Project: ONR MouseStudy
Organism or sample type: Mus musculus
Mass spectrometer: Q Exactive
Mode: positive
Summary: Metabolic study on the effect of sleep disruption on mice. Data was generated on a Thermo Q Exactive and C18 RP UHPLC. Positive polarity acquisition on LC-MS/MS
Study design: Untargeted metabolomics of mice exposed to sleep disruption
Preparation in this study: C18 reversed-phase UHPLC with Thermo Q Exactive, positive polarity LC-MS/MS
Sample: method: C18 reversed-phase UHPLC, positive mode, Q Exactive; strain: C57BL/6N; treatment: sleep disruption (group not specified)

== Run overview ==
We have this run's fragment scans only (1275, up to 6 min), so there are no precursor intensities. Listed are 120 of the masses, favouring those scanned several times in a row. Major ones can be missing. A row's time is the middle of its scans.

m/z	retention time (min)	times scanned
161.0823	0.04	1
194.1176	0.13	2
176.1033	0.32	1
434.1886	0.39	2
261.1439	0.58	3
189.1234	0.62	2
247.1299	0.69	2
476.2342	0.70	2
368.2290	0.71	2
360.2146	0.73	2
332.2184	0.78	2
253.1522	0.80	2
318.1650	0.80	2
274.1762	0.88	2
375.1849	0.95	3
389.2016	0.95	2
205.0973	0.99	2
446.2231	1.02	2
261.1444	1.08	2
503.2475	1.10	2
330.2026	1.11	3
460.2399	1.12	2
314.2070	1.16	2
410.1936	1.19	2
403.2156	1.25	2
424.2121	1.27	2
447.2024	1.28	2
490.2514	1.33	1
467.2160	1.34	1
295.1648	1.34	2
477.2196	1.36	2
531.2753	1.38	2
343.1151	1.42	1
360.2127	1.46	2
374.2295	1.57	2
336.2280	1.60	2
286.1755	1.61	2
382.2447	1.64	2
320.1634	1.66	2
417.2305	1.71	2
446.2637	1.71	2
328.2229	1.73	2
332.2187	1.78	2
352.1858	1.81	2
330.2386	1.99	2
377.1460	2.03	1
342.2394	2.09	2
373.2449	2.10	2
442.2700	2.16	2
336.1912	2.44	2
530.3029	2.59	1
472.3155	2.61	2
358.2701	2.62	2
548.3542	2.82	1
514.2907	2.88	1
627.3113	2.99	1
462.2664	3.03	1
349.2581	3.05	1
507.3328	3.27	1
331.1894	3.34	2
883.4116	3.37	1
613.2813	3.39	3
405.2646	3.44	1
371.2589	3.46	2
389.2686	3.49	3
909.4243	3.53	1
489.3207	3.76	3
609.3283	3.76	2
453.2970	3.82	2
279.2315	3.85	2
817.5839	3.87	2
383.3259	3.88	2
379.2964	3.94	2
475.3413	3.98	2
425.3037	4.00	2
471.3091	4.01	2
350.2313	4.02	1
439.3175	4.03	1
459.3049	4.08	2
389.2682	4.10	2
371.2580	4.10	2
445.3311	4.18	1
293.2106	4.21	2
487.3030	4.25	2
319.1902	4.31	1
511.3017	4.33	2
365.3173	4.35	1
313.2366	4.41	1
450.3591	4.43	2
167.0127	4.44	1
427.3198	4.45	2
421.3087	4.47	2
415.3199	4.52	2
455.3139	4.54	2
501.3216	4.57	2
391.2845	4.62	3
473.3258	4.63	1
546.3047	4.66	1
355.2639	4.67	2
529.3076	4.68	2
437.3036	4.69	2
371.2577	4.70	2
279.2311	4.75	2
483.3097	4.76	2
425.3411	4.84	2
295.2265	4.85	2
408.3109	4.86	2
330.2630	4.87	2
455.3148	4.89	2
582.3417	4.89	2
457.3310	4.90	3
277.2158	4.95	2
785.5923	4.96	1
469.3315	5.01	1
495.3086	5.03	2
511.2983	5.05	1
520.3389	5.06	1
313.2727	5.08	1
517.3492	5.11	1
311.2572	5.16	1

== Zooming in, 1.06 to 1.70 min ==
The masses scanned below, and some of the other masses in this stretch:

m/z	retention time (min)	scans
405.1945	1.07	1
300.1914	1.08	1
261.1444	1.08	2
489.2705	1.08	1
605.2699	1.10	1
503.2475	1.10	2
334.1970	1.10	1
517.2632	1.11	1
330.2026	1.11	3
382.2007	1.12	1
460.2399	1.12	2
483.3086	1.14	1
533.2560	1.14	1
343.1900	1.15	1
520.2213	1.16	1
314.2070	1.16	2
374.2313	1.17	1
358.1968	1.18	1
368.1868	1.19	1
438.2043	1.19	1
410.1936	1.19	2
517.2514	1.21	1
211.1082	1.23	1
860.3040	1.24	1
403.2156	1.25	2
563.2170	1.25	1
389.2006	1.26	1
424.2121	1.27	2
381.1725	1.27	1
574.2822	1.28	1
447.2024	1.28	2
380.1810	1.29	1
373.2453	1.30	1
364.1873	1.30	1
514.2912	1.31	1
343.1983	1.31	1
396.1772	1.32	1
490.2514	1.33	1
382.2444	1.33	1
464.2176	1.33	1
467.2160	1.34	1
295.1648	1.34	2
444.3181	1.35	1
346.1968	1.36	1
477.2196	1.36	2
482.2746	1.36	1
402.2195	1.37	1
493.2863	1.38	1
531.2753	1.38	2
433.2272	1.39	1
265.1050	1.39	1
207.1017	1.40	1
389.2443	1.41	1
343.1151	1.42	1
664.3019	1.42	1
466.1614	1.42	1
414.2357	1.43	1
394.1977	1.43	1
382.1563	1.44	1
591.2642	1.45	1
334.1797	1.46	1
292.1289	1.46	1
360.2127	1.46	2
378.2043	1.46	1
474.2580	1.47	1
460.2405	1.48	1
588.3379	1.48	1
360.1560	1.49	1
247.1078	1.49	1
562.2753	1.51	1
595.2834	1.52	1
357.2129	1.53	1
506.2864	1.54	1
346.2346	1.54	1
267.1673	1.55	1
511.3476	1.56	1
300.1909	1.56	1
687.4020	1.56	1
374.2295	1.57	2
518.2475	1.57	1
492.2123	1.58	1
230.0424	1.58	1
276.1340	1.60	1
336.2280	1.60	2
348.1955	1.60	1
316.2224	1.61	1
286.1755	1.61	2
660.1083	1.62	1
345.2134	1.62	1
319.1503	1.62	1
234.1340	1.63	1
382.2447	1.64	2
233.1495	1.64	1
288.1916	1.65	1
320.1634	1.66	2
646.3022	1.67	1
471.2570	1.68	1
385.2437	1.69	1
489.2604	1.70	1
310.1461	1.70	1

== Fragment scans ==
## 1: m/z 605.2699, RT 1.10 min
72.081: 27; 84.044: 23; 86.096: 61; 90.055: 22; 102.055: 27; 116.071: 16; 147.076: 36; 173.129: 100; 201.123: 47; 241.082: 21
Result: By mass alone: 147.076 C5H11N2O3+, 116.071 C5H10NO2+, 102.055 C4H8NO2+, 90.055 C3H8NO2+, 86.096 C5H12N+, 84.044 C4H6NO+, 72.081 C4H10N+. Ranked ion formulas (unconfirmed): C30H41N2O11+, score 0.08. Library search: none.

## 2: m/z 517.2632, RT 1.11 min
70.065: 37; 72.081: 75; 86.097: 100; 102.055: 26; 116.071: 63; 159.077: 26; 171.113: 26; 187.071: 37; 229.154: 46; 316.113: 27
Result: By mass alone: 116.071 C5H10NO2+, 102.055 C4H8NO2+, 86.097 C5H12N+, 72.081 C4H10N+, 70.065 C4H8N+. Formula: undetermined. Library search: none.

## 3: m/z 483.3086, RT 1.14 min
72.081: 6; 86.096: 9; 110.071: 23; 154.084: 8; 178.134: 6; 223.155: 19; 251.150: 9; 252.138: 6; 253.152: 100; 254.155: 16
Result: By mass alone: 86.096 C5H12N+, 72.081 C4H10N+. Formula: undetermined. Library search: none.

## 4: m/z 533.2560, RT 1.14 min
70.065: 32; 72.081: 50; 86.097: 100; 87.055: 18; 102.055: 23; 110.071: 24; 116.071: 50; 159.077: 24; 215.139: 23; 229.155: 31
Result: By mass alone: 159.077 C6H11N2O3+, 116.071 C5H10NO2+, 102.055 C4H8NO2+, 87.055 C3H7N2O+, 86.097 C5H12N+, 72.081 C4H10N+, 70.065 C4H8N+. Formula: undetermined. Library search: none.

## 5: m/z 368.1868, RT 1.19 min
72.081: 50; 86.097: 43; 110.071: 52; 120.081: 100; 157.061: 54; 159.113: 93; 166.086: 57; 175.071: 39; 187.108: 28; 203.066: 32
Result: By mass alone: 157.061 C6H9N2O3+, 86.097 C5H12N+, 72.081 C4H10N+. Formula: undetermined. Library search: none.

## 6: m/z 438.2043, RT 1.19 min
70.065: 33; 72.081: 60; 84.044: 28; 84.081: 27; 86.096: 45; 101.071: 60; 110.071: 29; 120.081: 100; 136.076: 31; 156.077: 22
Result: By mass alone: 101.071 C4H9N2O+, 86.096 C5H12N+, 84.081 C5H10N+, 84.044 C4H6NO+, 72.081 C4H10N+, 70.065 C4H8N+. Formula: undetermined. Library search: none.

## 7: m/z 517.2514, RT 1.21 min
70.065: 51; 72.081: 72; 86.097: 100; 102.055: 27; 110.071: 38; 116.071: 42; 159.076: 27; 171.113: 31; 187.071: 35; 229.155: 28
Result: By mass alone: 159.076 C6H11N2O3+, 116.071 C5H10NO2+, 102.055 C4H8NO2+, 86.097 C5H12N+, 72.081 C4H10N+, 70.065 C4H8N+. Formula: undetermined. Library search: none.

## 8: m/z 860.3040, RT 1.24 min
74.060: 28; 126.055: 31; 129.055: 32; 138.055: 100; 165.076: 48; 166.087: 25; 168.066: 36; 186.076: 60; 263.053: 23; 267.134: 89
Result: By mass alone: 74.060 C3H8NO+. Formula: undetermined. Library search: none.

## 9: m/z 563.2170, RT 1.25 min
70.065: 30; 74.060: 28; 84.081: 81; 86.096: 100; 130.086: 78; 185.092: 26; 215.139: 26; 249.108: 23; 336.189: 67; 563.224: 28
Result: By mass alone: 86.096 C5H12N+, 84.081 C5H10N+, 74.060 C3H8NO+, 70.065 C4H8N+. Ranked ion formulas (unconfirmed): C34H31N2O6+, score 0.31. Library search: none.

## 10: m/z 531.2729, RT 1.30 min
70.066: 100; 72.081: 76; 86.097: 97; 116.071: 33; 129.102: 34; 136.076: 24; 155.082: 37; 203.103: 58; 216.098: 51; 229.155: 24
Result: By mass alone: 116.071 C5H10NO2+, 86.097 C5H12N+, 72.081 C4H10N+, 70.066 C4H8N+. Ranked ion formulas (unconfirmed): C25H43N2O8S+, score 0.09. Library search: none.

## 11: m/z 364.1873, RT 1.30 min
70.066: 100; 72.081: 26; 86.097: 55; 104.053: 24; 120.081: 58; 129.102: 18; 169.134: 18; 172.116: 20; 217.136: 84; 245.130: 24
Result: Tentative composition C15H30N3O5S+. Estimated probability 0.70.
Fragment ions: 70.066 = C4H8N+; 72.081 = C4H10N+; 86.097 = C5H12N+; 104.053 = C4H10NS+; 169.134 = C9H17N2O+; 172.116 = C9H18NS+; 217.136 = C10H21N2OS+; 245.130 = C14H17N2O2+

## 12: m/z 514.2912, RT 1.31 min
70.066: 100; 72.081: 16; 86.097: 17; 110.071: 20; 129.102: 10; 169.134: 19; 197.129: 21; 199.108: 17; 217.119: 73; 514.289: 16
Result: By mass alone: 86.097 C5H12N+, 72.081 C4H10N+, 70.066 C4H8N+. Ranked ion formulas (unconfirmed): C28H40N3O6+, score 0.15. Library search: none.

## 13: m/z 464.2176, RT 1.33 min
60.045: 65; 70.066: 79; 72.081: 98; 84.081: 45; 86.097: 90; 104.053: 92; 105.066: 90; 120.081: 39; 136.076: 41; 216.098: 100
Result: By mass alone: 136.076 C8H10NO+, 105.066 C3H9N2O2+, 86.097 C5H12N+, 84.081 C5H10N+, 72.081 C4H10N+, 70.066 C4H8N+, 60.045 C2H6NO+. Formula: undetermined. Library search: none.

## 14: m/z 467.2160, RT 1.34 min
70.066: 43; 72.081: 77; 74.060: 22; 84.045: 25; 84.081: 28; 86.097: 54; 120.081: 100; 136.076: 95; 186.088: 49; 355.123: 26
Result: By mass alone: 86.097 C5H12N+, 84.081 C5H10N+, 84.045 C4H6NO+, 74.060 C3H8NO+, 72.081 C4H10N+, 70.066 C4H8N+. Ranked ion formulas (unconfirmed): C26H31N2O6+, score 0.19. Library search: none.

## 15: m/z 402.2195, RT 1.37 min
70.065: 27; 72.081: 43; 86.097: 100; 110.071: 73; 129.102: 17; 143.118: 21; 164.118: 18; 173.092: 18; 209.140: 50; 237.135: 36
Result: By mass alone: 86.097 C5H12N+, 72.081 C4H10N+, 70.065 C4H8N+. Formula: undetermined. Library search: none.

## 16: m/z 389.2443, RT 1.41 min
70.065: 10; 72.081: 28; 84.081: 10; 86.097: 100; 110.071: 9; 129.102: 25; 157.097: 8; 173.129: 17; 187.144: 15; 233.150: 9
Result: By mass alone: 86.097 C5H12N+, 84.081 C5H10N+, 72.081 C4H10N+, 70.065 C4H8N+. Ranked ion formulas (unconfirmed): C22H33N2O4+, score 0.22. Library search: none.

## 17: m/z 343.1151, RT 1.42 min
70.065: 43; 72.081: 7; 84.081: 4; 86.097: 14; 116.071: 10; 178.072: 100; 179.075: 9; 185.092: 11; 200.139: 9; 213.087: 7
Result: By mass alone: 116.071 C5H10NO2+, 86.097 C5H12N+, 72.081 C4H10N+, 70.065 C4H8N+. Formula: undetermined. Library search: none.

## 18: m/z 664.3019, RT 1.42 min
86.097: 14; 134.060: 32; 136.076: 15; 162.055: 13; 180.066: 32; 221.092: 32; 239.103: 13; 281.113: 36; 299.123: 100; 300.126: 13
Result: By mass alone: 86.097 C5H12N+. Formula: undetermined. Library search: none.

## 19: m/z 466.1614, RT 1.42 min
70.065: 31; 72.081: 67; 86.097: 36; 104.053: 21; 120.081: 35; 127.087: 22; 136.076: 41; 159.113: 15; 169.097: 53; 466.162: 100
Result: By mass alone: 86.097 C5H12N+, 72.081 C4H10N+, 70.065 C4H8N+. Ranked ion formulas (unconfirmed): C24H24N3O7+, score 0.46. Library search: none.

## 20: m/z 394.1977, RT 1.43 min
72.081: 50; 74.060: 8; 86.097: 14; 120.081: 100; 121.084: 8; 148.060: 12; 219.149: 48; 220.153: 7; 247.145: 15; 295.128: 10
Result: [M+H]+ of C19H27N3O6; a weak lead is Val-Phe-Glu, CC(C)C(N)C(=O)NC(Cc1ccccc1)C(=O)NC(CCC(=O)O)C(=O)O or something close to it. Estimated probability 0.54.
Fragment ions: 72.081 = C4H10N+; 74.060 = C3H8NO+; 86.097 = C5H12N+; 148.060 = C5H10NO4+; 219.149 = C13H19N2O+; 247.145 = C14H19N2O2+; 295.128 = C14H19N2O5+ loss of C5H9NO

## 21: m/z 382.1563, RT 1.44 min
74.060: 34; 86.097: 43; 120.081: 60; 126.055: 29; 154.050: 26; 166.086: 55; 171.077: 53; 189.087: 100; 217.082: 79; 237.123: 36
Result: By mass alone: 86.097 C5H12N+, 74.060 C3H8NO+. Formula: undetermined. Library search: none.

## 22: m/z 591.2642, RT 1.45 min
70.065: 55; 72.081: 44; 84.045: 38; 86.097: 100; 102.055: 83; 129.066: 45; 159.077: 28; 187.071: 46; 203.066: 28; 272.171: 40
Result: By mass alone: 129.066 C5H9N2O2+, 102.055 C4H8NO2+, 86.097 C5H12N+, 84.045 C4H6NO+, 72.081 C4H10N+, 70.065 C4H8N+. Formula: undetermined. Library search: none.

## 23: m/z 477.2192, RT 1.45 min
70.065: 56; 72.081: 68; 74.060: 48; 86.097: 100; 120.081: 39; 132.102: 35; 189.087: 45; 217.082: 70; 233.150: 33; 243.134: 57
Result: Tentative composition C19H33N4O10+. Estimated probability 0.65.
Fragment ions: 70.065 = C4H8N+; 72.081 = C4H10N+; 74.060 = C3H8NO+; 86.097 = C5H12N+; 132.102 = C6H14NO2+; 189.087 = C7H13N2O4+; 217.082 = C8H13N2O5+; 233.150 = C10H21N2O4+; 243.134 = C11H19N2O4+

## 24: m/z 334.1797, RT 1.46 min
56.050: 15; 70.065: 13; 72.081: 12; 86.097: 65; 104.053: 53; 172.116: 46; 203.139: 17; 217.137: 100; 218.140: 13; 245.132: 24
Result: [M+H]+ of C14H27N3O4S; a weak lead is Met-Leu-Ala, CSCCC(N)C(=O)NC(CC(C)C)C(=O)NC(C)C(=O)O or something close to it. Estimated probability 0.51.
Ranked candidates for C14H27N3O4S [M+H]+: Met-Leu-Ala, CSCCC(N)C(=O)NC(CC(C)C)C(=O)NC(C)C(=O)O, p=0.14; Met-Ile-Ala, CCC(C)C(NC(=O)C(N)CCSC)C(=O)NC(C)C(=O)O, p=0.09; none of these, p=0.77
Fragment ions: 56.050 = C3H6N+; 70.065 = C4H8N+; 72.081 = C4H10N+; 86.097 = C5H12N+; 104.053 = C4H10NS+; 172.116 = C9H18NS+; 203.139 = C9H19N2O3+; 217.137 = C10H21N2OS+; 245.132 = C11H21N2O2S+ loss of C3H7NO2

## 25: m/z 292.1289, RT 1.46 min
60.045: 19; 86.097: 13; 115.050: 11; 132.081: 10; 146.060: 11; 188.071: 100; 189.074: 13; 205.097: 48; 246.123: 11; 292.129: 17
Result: Likely NC(CO)C(=O)NC(Cc1c[nH]c2ccccc12)C(=O)O or a close isomer (C14H17N3O4, [M+H]+). Estimated probability 0.73. Likely class: Carboxylic acids and derivatives.
Fragment ions: 60.045 = C2H6NO+; 86.097 = C5H12N+; 115.050 = C4H7N2O2+; 132.081 = C9H10N+; 146.060 = C9H8NO+; 188.071 = C11H10NO2+; 205.097 = C11H13N2O2+ loss of C3H5NO2; 246.123 = C13H16N3O2+ loss of CH2O2; 292.129 = precursor

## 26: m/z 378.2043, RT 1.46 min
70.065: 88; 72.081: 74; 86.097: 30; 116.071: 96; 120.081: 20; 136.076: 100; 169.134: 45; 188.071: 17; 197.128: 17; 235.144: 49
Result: [M+H]+ of C19H27N3O5; a weak lead is Val-Tyr-Pro, CC(C)C(N)C(=O)NC(Cc1ccc(O)cc1)C(=O)N1CCCC1C(=O)O or something close to it. Estimated probability 0.52. Likely class: Carboxylic acids and derivatives.
Ranked candidates for C19H27N3O5 [M+H]+: Val-Tyr-Pro, CC(C)C(N)C(=O)NC(Cc1ccc(O)cc1)C(=O)N1CCCC1C(=O)O, p=0.25; Tyr-Val-Pro, CC(C)C(NC(=O)C(N)Cc1ccc(O)cc1)C(=O)N1CCCC1C(=O)O, p=0.21; none of these, p=0.54
Fragment ions: 70.065 = C4H8N+; 72.081 = C4H10N+; 86.097 = C5H12N+; 116.071 = C5H10NO2+; 136.076 = C8H10NO+; 169.134 = C9H17N2O+; 188.071 = C11H10NO2+; 197.128 = C10H17N2O2+; 235.144 = C13H19N2O2+

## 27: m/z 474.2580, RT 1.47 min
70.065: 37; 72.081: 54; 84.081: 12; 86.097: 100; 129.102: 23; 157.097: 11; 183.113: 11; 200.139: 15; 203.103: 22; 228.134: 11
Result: Ion C20H36N5O8+, likely [M+H]+ of C20H35N5O8; structure open. A better scan would help confirm this. Estimated probability 0.70.
Fragment ions: 70.065 = C4H8N+; 72.081 = C4H10N+; 84.081 = C5H10N+; 86.097 = C5H12N+; 157.097 = C7H13N2O2+; 183.113 = C9H15N2O2+; 200.139 = C9H18N3O2+; 203.103 = C8H15N2O4+; 228.134 = C10H18N3O3+

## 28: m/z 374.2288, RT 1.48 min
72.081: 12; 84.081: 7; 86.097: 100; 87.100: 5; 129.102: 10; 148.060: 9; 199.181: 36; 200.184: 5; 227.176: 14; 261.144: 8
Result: [M+H]+ of C17H31N3O6; a weak lead is Ile-Ile-Glu, CCC(C)C(N)C(=O)NC(C(=O)NC(CCC(=O)O)C(=O)O)C(C)CC or something close to it. Estimated probability 0.51.
Ranked candidates for C17H31N3O6 [M+H]+: Ile-Ile-Glu, CCC(C)C(N)C(=O)NC(C(=O)NC(CCC(=O)O)C(=O)O)C(C)CC, p=0.16; Leu-Leu-Glu, CC(C)CC(N)C(=O)NC(CC(C)C)C(=O)NC(CCC(=O)O)C(=O)O, p=0.10; Ile-Leu-Glu, CCC(C)C(N)C(=O)NC(CC(C)C)C(=O)NC(CCC(=O)O)C(=O)O, p=0.07; Leu-Ile-Glu, CCC(C)C(NC(=O)C(N)CC(C)C)C(=O)NC(CCC(=O)O)C(=O)O, p=0.05; none of these, p=0.62
Fragment ions: 72.081 = C4H10N+; 84.081 = C5H10N+; 86.097 = C5H12N+; 148.060 = C5H10NO4+; 199.181 = C11H23N2O+; 227.176 = C12H23N2O2+; 261.144 = C11H21N2O5+

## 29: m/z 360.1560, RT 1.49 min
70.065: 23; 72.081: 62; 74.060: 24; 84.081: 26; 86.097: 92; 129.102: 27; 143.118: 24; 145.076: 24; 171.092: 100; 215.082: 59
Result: Ion C18H22N3O5+, likely [M+H]+ of C18H21N3O5; structure open. Estimated probability 0.90.
Ranked candidates for C18H21N3O5 [M+H]+: CC(C)C(NC(=O)C1Cc2c([nH]c3ccccc23)C(C(=O)O)N1)C(=O)O (in silico), p=0.10; none of these, p=0.90
Fragment ions: 70.065 = C4H8N+; 72.081 = C4H10N+; 74.060 = C3H8NO+; 84.081 = C5H10N+; 86.097 = C5H12N+; 143.118 = C7H15N2O+; 145.076 = C9H9N2+; 171.092 = C11H11N2+; 215.082 = C12H11N2O2+

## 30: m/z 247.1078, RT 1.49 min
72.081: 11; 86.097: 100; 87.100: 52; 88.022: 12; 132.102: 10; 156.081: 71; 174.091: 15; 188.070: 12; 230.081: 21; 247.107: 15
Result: Ion C13H15N2O3+, likely [M+H]+ of C13H14N2O3; structure open.

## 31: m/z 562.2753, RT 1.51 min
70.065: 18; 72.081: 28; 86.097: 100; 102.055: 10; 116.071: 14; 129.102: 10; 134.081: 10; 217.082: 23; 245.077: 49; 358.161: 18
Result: Tentative composition C23H40N5O11+. This spectrum alone may not be enough to confirm it. Estimated probability 0.52.
Fragment ions: 70.065 = C4H8N+; 72.081 = C4H10N+; 86.097 = C5H12N+; 102.055 = C4H8NO2+; 116.071 = C5H10NO2+; 134.081 = C5H12NO3+; 217.082 = C8H13N2O5+; 245.077 = C9H13N2O6+; 358.161 = C15H24N3O7+

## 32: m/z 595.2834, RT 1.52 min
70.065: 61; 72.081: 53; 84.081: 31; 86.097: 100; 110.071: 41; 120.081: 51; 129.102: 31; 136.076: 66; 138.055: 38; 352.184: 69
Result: Ion C24H43N4O13+, likely [M+H]+ of C24H42N4O13; structure open. A better scan would help confirm this. Estimated probability 0.75.
Fragment ions: 70.065 = C4H8N+; 72.081 = C4H10N+; 84.081 = C5H10N+; 86.097 = C5H12N+; 110.071 = C5H8N3+; 136.076 = C8H10NO+; 138.055 = C7H8NO2+

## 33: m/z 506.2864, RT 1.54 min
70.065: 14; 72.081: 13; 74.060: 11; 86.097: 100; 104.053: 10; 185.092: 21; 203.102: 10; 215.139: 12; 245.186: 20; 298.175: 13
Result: Tentative composition C26H40N3O7+. This spectrum alone may not be enough to confirm it. Estimated probability 0.72.
Fragment ions: 70.065 = C4H8N+; 72.081 = C4H10N+; 74.060 = C3H8NO+; 86.097 = C5H12N+; 185.092 = C8H13N2O3+; 203.102 = C8H15N2O4+; 215.139 = C10H19N2O3+; 245.186 = C12H25N2O3+; 298.175 = C14H24N3O4+

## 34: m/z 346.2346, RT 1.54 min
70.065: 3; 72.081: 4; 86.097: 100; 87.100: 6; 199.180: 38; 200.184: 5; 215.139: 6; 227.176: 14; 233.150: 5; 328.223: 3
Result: [M+H]+ of C16H31N3O5; a weak lead is Leu-Leu-Thr, CC(C)CC(N)C(=O)NC(CC(C)C)C(=O)NC(C(=O)O)C(C)O or something close to it. Estimated probability 0.51. Likely class: Polypeptides.
Fragment ions: 86.097 = C5H12N+; 199.180 = C11H23N2O+; 215.139 = C10H19N2O3+; 227.176 = C12H23N2O2+; 233.150 = C10H21N2O4+

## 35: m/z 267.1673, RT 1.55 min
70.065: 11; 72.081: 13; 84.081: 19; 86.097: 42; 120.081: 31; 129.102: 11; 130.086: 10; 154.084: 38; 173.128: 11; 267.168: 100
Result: Ion C12H24N2NaO3+, likely [M+Na]+ of C12H24N2O3; structure open. Estimated probability 0.93. Likely class: Carboxylic acids and derivatives.
Ranked candidates for C12H24N2O3 [M+Na]+: Isoleucylisoleucine, CCC(C)C(N)C(=O)NC(C(=O)O)C(C)CC, p=0.06; H-Ile-Leu-OH, CCC(C)C(N)C(=O)NC(CC(C)C)C(=O)O, p=0.04; Leucylleucine, CC(C)CC(N)C(=O)NC(CC(C)C)C(=O)O, p=0.04; none of these, p=0.86
Fragment ions: 70.065 = C4H8N+; 72.081 = C4H10N+; 84.081 = C5H10N+; 86.097 = C5H12N+; 130.086 = C6H12NO2+; 154.084 = C6H13NNaO2+; 173.128 = C8H17N2O2+ loss of C4H7NaO; 267.168 = precursor

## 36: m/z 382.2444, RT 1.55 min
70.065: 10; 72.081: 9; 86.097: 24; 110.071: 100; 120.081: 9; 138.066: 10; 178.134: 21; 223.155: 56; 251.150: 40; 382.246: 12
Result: [M+H]+ of C18H31N5O4; a weak lead is CCC(C)C(NC(=O)C(Cc1cnc[nH]1)NC(=O)C(N)CC(C)C)C(=O)O or something close to it. Estimated probability 0.52. Likely class: Polypeptides.
Fragment ions: 70.065 = C4H8N+; 72.081 = C4H10N+; 86.097 = C5H12N+; 110.071 = C5H8N3+; 138.066 = C6H8N3O+; 178.134 = C10H16N3+; 223.155 = C11H19N4O+; 251.150 = C12H19N4O2+; 382.246 = precursor

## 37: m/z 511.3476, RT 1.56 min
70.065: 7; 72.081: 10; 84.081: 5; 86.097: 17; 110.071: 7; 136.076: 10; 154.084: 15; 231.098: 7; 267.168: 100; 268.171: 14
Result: Appears at about the same time as scan 35, and the two masses fit one molecule, C12H24N2O3, as [M+Na]+ there and [2M+Na]+ here. [2M+Na]+ of C12H24N2O3; a weak lead is Leucylleucine, CC(C)CC(N)C(=O)NC(CC(C)C)C(=O)O or something close to it. Estimated probability 0.53. Likely class: Carboxylic acids and derivatives. Another ion of the same compound would help confirm this.
Fragment ions: 70.065 = C4H8N+; 72.081 = C4H10N+; 84.081 = C5H10N+; 86.097 = C5H12N+; 110.071 = C5H8N3+; 136.076 = C8H10NO+; 154.084 = C6H13NNaO2+; 231.098 = C9H15N2O5+

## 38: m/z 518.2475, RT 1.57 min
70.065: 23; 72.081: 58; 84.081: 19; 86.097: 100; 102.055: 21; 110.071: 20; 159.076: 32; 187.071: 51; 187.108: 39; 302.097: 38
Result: By mass alone: 159.076 C6H11N2O3+, 102.055 C4H8NO2+, 86.097 C5H12N+, 84.081 C5H10N+, 72.081 C4H10N+, 70.065 C4H8N+. Formula: undetermined. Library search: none.

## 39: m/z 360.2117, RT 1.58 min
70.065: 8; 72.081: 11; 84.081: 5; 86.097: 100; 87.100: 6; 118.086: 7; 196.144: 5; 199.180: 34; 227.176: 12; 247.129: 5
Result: Ion C16H30N3O6+, likely [M+H]+ of C16H29N3O6; structure open. Estimated probability 0.96.
Ranked candidates for C16H29N3O6 [M+H]+: Ile-Ile-Asp, CCC(C)C(N)C(=O)NC(C(=O)NC(CC(=O)O)C(=O)O)C(C)CC, p=0.11; Ile-Leu-Asp, CCC(C)C(N)C(=O)NC(CC(C)C)C(=O)NC(CC(=O)O)C(=O)O, p=0.09; Leu-Ile-Asp, CCC(C)C(NC(=O)C(N)CC(C)C)C(=O)NC(CC(=O)O)C(=O)O, p=0.08; Leu-Leu-Asp, CC(C)CC(N)C(=O)NC(CC(C)C)C(=O)NC(CC(=O)O)C(=O)O, p=0.06; none of these, p=0.66
Fragment ions: 70.065 = C4H8N+; 72.081 = C4H10N+; 84.081 = C5H10N+; 86.097 = C5H12N+; 118.086 = C5H12NO2+; 196.144 = C10H18N3O+; 199.180 = C11H23N2O+; 227.176 = C12H23N2O2+; 247.129 = C10H19N2O5+

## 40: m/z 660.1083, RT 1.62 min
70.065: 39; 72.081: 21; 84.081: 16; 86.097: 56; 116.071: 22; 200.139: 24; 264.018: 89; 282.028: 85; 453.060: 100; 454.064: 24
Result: By mass alone: 116.071 C5H10NO2+, 86.097 C5H12N+, 84.081 C5H10N+, 72.081 C4H10N+, 70.065 C4H8N+. Formula: undetermined. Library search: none.

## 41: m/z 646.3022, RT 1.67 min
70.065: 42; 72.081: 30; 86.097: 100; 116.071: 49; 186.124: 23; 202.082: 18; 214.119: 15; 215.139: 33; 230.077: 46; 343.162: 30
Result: Ion C26H44N7O12+, likely [M+H]+ of C26H43N7O12; structure open. Estimated probability 0.88.
Fragment ions: 70.065 = C4H8N+; 72.081 = C4H10N+; 86.097 = C5H12N+; 116.071 = C5H10NO2+; 186.124 = C8H16N3O2+; 202.082 = C7H12N3O4+; 214.119 = C9H16N3O3+; 215.139 = C10H19N2O3+

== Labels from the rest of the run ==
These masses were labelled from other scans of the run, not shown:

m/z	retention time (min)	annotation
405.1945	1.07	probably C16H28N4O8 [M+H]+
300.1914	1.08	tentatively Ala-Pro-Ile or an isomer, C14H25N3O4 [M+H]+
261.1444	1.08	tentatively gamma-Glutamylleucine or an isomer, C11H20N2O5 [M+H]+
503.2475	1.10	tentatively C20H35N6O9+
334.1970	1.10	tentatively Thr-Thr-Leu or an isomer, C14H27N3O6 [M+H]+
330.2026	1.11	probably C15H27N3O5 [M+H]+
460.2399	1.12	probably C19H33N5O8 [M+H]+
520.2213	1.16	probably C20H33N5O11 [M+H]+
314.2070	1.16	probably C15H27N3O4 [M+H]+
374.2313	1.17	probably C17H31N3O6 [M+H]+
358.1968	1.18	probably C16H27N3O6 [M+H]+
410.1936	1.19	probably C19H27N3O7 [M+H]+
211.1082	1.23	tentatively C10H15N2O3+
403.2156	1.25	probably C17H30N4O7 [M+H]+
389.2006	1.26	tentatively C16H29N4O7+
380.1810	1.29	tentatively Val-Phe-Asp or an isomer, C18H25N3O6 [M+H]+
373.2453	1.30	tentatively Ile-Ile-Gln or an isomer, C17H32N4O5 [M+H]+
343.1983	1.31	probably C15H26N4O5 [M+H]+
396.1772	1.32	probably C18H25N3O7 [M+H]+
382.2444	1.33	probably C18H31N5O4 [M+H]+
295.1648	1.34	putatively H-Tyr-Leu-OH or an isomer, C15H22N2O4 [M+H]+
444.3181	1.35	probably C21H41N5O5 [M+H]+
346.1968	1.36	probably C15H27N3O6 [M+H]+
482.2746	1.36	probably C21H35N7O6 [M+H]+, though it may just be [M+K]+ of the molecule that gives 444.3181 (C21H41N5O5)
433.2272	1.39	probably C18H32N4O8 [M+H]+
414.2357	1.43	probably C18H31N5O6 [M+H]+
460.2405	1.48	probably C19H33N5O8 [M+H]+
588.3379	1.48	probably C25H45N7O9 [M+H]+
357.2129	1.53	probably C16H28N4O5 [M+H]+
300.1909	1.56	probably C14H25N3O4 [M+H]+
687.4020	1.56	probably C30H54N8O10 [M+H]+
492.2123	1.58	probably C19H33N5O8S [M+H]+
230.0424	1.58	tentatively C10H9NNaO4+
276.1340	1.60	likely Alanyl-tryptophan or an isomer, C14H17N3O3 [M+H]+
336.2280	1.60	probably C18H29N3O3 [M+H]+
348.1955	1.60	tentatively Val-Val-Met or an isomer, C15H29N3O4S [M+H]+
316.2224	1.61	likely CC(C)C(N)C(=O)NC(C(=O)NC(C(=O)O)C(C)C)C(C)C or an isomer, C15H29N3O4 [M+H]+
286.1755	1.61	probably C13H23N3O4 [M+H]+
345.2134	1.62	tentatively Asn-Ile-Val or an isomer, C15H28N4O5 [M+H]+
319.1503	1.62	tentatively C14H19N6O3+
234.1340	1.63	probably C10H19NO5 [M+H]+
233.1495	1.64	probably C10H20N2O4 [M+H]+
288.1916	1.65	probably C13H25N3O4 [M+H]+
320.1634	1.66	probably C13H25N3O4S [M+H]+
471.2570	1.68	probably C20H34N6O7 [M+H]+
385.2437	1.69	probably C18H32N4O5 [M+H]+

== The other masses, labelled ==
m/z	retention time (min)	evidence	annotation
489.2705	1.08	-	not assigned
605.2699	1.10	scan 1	not assigned
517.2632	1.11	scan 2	not assigned
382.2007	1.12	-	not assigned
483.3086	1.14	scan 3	not assigned
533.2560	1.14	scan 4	not assigned
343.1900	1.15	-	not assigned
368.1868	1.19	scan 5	not assigned
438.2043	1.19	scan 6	not assigned
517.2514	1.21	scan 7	not assigned
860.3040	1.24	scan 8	not assigned
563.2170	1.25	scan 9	not assigned
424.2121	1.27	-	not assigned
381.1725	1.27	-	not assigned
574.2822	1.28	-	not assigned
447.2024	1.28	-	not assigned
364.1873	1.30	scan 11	tentatively C15H30N3O5S+
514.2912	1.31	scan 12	not assigned
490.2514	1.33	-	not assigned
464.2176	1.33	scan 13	not assigned
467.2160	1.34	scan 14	not assigned
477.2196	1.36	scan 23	tentatively C19H33N4O10+
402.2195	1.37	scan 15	not assigned
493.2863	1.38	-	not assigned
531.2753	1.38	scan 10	not assigned
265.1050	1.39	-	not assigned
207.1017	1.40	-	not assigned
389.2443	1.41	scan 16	not assigned
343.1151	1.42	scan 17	not assigned
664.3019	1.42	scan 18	not assigned
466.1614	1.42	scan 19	not assigned
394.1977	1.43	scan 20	tentatively Val-Phe-Glu or an isomer, C19H27N3O6 [M+H]+
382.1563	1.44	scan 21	not assigned
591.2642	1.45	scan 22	not assigned
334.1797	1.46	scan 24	tentatively Met-Leu-Ala or an isomer, C14H27N3O4S [M+H]+
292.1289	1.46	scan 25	likely NC(CO)C(=O)NC(Cc1c[nH]c2ccccc12)C(=O)O or an isomer, C14H17N3O4 [M+H]+
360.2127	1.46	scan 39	probably C16H29N3O6 [M+H]+
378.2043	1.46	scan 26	tentatively Val-Tyr-Pro or an isomer, C19H27N3O5 [M+H]+
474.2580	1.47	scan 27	probably C20H35N5O8 [M+H]+
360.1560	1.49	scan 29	probably C18H21N3O5 [M+H]+
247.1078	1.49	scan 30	probably C13H14N2O3 [M+H]+
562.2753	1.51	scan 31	tentatively C23H40N5O11+
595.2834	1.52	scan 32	probably C24H42N4O13 [M+H]+
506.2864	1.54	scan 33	tentatively C26H40N3O7+
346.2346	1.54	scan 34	tentatively Leu-Leu-Thr or an isomer, C16H31N3O5 [M+H]+
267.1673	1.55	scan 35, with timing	probably [M+Na]+ of the molecule that gives 511.3476 (tentatively Leucylleucine or an isomer)
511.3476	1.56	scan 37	tentatively Leucylleucine or an isomer, C12H24N2O3 [2M+Na]+
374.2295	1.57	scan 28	tentatively Ile-Ile-Glu or an isomer, C17H31N3O6 [M+H]+
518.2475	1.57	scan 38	not assigned
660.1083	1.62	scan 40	not assigned
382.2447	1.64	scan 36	tentatively CCC(C)C(NC(=O)C(Cc1cnc[nH]1)NC(=O)C(N)CC(C)C)C(=O)O or an isomer, C18H31N5O4 [M+H]+
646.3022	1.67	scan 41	probably C26H43N7O12 [M+H]+
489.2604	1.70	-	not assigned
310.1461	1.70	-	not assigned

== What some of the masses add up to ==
- At 1.56 min, 2 masses probably come from one molecule, tentatively Leucylleucine or an isomer (C12H24N2O3): 511.3476 [2M+Na]+ and 267.1673 [M+Na]+.